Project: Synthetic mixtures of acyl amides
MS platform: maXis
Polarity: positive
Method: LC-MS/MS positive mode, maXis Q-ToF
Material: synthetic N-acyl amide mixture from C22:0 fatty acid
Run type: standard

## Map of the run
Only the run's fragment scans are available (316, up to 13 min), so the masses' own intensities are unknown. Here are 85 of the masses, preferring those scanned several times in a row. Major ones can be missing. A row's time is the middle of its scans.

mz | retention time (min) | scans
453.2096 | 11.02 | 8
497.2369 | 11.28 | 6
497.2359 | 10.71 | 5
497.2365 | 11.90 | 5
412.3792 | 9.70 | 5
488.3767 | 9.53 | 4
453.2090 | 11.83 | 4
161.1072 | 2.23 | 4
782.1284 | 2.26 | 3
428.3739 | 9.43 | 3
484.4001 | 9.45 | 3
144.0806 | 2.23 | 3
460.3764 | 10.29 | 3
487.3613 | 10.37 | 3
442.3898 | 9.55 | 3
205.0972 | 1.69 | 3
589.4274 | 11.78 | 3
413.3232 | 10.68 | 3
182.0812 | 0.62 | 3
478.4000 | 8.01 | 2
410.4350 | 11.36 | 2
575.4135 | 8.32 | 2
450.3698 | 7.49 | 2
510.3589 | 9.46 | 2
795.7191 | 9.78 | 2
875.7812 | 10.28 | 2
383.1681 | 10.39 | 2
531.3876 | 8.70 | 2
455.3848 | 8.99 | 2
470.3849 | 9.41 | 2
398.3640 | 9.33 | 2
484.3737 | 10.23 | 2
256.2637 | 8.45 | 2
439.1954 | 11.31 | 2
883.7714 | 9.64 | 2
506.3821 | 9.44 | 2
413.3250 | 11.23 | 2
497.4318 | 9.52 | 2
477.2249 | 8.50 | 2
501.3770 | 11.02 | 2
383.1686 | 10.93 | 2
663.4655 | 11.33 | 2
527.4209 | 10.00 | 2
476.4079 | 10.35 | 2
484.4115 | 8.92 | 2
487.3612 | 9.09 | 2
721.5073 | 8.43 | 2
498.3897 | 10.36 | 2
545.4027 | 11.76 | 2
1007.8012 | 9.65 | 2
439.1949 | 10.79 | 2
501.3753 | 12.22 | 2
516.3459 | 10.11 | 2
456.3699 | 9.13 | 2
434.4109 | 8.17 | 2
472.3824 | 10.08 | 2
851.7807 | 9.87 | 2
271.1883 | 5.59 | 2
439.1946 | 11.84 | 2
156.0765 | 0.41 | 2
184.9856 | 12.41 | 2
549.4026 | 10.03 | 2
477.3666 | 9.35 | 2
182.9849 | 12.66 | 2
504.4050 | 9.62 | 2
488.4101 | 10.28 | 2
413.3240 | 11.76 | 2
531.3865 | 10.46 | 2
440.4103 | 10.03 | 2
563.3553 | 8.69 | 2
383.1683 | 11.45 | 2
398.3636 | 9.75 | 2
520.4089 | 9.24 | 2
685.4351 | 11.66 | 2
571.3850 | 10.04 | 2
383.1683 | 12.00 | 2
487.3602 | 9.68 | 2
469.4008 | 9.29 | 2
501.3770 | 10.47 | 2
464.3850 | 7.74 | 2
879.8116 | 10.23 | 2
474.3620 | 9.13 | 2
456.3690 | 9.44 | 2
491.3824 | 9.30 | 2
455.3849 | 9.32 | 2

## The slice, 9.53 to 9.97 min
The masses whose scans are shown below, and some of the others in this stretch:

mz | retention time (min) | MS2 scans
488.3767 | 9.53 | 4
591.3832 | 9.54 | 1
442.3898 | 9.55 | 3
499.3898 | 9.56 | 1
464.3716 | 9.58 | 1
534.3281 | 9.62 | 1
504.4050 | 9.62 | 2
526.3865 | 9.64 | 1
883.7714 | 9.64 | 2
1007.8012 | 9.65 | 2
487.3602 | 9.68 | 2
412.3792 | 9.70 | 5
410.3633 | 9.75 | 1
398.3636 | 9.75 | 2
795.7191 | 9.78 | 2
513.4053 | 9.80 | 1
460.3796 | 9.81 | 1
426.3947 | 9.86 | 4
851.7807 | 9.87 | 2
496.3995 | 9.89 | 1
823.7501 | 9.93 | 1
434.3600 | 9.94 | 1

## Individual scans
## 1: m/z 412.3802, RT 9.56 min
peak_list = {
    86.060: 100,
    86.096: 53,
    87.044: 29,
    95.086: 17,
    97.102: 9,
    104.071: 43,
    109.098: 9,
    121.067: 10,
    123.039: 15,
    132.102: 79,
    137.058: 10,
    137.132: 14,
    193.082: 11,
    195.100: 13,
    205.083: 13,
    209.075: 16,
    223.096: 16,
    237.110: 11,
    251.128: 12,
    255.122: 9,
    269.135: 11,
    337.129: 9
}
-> C25H50NO3+; most likely C25H49NO3 as [M+H]+. No structure assigned. Likely class: Fatty Acyls. This scan alone may not settle the call.
Peak assignments:
  137.132: C10H17+
  132.102: C6H14NO2+
  104.071: C4H10NO2+
  97.102: C7H13+
  95.086: C7H11+
  87.044: C4H7O2+
  86.096: C5H12N+
  86.060: C4H8NO+

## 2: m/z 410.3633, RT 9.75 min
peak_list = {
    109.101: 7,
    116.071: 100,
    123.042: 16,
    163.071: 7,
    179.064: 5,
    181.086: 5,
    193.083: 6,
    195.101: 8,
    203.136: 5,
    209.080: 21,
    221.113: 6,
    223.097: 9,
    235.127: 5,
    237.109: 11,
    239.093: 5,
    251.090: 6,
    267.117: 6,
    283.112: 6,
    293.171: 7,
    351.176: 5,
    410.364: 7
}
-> C25H48NO3+; most likely C25H47NO3 as [M+H]+. No structure assigned.
Peak assignments:
  410.364: C25H48NO3+ precursor
  195.101: C11H15O3+
  181.086: C10H13O3+
  116.071: C5H10NO2+
  109.101: C8H13+

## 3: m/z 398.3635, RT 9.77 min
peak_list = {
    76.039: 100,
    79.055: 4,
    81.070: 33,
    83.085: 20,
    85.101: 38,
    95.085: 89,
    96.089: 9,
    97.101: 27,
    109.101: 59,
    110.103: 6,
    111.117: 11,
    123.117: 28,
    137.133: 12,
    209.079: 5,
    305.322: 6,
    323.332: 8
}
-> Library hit: N-docosanoylglycine; C24H47NO3; [M+H]+; C(C)CCCCCCCCCCCCCCCCCCCC(=O)NCC(=O)O. Chain isomers are possible. Belongs to Organic acids and derivatives / Carboxylic acids and derivatives.
Peak assignments:
  123.117: C9H15+
  111.117: C8H15+
  109.101: C8H13+
  97.101: C7H13+
  95.085: C7H11+
  85.101: C6H13+
  83.085: C6H11+
  81.070: C6H9+
  76.039: C2H6NO2+

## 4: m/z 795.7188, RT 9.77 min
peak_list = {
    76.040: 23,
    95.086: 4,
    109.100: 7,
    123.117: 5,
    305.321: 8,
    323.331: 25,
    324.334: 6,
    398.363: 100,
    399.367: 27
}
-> Appears at about the same time as scan 3, and the two masses fit one molecule, C24H47NO3, as [M+H]+ there and [2M+H]+ here. The ion is then C48H95N2O6+.
Peak assignments:
  398.363: C24H48NO3+
  323.331: C22H43O+
  123.117: C9H15+
  109.100: C8H13+
  95.086: C7H11+
  76.040: C2H6NO2+

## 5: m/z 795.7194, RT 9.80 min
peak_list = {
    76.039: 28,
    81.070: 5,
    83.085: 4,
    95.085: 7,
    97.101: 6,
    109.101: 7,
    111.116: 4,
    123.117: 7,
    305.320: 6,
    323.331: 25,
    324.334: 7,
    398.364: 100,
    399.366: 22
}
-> Elutes with scan 3, and the two masses fit one molecule, C24H47NO3, as [M+H]+ there and [2M+H]+ here. That would make the ion C48H95N2O6+.
Peak assignments:
  398.364: C27H46N2+•
  323.331: C22H43O+
  305.320: C22H41+
  123.117: C9H15+
  111.116: C8H15+
  109.101: C8H13+
  97.101: C7H13+
  95.085: C7H11+
  83.085: C6H11+
  81.070: C6H9+
  76.039: C2H6NO2+

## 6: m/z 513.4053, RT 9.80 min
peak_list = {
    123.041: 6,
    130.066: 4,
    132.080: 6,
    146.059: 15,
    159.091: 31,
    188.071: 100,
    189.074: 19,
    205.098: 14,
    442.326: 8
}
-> [M+H]+ of C32H52N2O3; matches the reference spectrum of CCCCCCCCCCCCCCCCCCCCC(=O)NC(Cc1c[nH]c2ccccc12)C(=O)O. Chain, branch and double-bond positions are not determined.
Peak assignments:
  188.071: C11H10NO2+
  159.091: C10H11N2+
  146.059: C9H8NO+
  132.080: C9H10N+

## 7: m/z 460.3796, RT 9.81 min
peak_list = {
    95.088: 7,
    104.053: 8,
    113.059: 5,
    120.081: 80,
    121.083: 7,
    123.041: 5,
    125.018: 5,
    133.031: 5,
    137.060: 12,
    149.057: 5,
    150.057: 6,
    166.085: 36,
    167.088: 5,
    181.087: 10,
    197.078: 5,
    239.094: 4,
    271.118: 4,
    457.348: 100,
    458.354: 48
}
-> Low-mass fragments fit 137.060 C8H9O2+, 120.081 C8H10N+. No formula scored well. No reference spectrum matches.

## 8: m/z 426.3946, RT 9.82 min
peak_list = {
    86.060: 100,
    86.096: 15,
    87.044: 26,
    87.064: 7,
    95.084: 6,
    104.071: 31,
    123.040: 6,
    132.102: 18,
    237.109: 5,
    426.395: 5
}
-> Ion formula C26H52NO3+; adduct and structure open. Likely class: Carboxylic acids and derivatives. Possibly formed in the source.
Peak assignments:
  426.395: C26H52NO3+ precursor
  132.102: C6H14NO2+
  104.071: C4H10NO2+
  95.084: C7H11+
  87.044: C4H7O2+
  86.096: C5H12N+
  86.060: C4H8NO+

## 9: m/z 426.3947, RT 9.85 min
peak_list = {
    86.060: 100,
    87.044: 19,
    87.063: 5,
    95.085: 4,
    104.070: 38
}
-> Ion formula C26H52NO3+; adduct and structure open. Likely class: Carboxylic acids and derivatives. Possibly formed in the source.
Peak assignments:
  104.070: C4H10NO2+
  95.085: C7H11+
  87.044: C4H7O2+
  86.060: C4H8NO+

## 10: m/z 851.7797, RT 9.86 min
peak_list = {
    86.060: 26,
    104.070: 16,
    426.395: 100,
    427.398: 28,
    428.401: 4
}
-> Ion formula C52H103N2O6+; adduct and structure open.
Peak assignments:
  426.395: C26H52NO3+
  104.070: C4H10NO2+
  86.060: C4H8NO+

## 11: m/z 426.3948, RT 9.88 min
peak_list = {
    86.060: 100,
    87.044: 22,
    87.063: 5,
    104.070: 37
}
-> Ion formula C26H52NO3+; adduct and structure open. Likely class: Carboxylic acids and derivatives. Possibly formed in the source.
Peak assignments:
  104.070: C4H10NO2+
  87.044: C4H7O2+
  86.060: C4H8NO+

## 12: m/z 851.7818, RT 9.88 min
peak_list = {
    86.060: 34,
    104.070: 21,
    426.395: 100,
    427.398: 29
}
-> Ion formula C52H103N2O6+; adduct and structure open.
Peak assignments:
  426.395: C26H52NO3+
  104.070: C4H10NO2+
  86.060: C4H8NO+

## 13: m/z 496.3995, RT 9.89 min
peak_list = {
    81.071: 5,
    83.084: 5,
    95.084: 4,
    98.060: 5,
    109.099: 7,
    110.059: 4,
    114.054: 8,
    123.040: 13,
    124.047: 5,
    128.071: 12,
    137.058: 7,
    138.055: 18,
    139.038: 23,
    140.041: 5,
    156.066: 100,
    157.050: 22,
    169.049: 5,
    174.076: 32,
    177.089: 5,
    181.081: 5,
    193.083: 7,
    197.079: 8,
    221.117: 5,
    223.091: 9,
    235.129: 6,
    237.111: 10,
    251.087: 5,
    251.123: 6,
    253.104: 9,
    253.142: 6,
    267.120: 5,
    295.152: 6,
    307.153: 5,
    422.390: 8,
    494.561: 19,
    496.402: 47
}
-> Best ion formula, uncertain: C29H54NO5+.
Peak assignments:
  496.402: C29H54NO5+ precursor
  237.111: C13H17O4+
  221.117: C13H17O3+
  174.076: C7H12NO4+
  169.049: C8H9O4+
  157.050: C7H9O4+
  156.066: C7H10NO3+
  138.055: C7H8NO2+
  128.071: C6H10NO2+
  110.059: C6H8NO+
  98.060: C5H8NO+
  83.084: C6H11+
  81.071: C6H9+

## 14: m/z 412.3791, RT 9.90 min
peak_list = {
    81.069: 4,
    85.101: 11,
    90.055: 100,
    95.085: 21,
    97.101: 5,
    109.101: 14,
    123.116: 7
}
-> Ion formula C25H50NO3+; adduct and structure open. Likely class: Carboxylic acids and derivatives.
Peak assignments:
  123.116: C9H15+
  109.101: C8H13+
  97.101: C7H13+
  95.085: C7H11+
  90.055: C3H8NO2+
  85.101: C6H13+
  81.069: C6H9+

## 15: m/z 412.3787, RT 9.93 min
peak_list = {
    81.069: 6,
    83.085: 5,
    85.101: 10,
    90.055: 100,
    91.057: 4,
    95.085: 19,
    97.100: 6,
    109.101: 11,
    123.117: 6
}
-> Ion formula C25H50NO3+; adduct and structure open. Likely class: Carboxylic acids and derivatives.
Peak assignments:
  123.117: C9H15+
  109.101: C8H13+
  97.100: C7H13+
  95.085: C7H11+
  90.055: C3H8NO2+
  85.101: C6H13+
  83.085: C6H11+
  81.069: C6H9+

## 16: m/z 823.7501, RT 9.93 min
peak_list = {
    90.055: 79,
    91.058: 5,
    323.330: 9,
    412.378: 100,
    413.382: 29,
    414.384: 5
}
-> Best ion formula, uncertain: C50H99N2O6+.
Peak assignments:
  412.378: C25H50NO3+
  323.330: C22H43O+
  90.055: C3H8NO2+

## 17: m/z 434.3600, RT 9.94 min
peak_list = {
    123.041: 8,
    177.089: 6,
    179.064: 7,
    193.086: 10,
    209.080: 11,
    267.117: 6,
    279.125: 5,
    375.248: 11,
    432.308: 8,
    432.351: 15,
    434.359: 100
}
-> Ion formula C25H49NNaO3+; adduct and structure open. This ion alone may not settle the call.

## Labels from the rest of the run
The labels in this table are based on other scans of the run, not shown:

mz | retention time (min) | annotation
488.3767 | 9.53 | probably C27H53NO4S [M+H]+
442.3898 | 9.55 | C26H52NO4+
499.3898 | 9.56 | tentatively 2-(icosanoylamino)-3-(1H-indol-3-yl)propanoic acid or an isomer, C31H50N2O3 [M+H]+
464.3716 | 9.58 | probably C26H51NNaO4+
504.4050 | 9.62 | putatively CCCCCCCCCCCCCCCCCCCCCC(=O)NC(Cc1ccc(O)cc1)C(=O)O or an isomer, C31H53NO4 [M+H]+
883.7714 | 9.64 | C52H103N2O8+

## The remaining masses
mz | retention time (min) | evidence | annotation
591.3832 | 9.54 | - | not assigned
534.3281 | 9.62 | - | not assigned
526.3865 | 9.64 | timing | probably [M+Na]+ of the molecule that gives 504.4050 (C31H53NO4)
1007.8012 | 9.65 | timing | probably [2M+H]+ of the molecule that gives 504.4050 (C31H53NO4)
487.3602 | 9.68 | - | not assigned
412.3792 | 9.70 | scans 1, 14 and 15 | probably C25H49NO3 [M+H]+
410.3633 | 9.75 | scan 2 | probably C25H47NO3 [M+H]+
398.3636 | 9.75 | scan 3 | putatively N-docosanoylglycine or an isomer, C24H47NO3 [M+H]+
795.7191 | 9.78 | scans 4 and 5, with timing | probably [2M+H]+ of the molecule that gives 398.3636 (putatively N-docosanoylglycine or an isomer)
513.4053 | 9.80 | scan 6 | putatively CCCCCCCCCCCCCCCCCCCCC(=O)NC(Cc1c[nH]c2ccccc12)C(=O)O or an isomer, C32H52N2O3 [M+H]+
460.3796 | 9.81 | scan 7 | not assigned
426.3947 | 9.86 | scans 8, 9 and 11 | C26H52NO3+
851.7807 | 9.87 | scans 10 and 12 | C52H103N2O6+
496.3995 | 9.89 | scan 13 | tentatively C29H54NO5+
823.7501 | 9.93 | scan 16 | tentatively C50H99N2O6+
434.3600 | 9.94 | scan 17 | probably C25H49NNaO3+

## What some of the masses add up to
- At 9.62 min, 3 masses probably come from one molecule, putatively CCCCCCCCCCCCCCCCCCCCCC(=O)NC(Cc1ccc(O)cc1)C(=O)O or an isomer (C31H53NO4): 504.4050 [M+H]+, 526.3865 [M+Na]+ and 1007.8012 [2M+H]+.
- At 9.75 min, 2 masses probably come from one molecule, putatively N-docosanoylglycine or an isomer (C24H47NO3): 398.3636 [M+H]+ and 795.7191 [2M+H]+.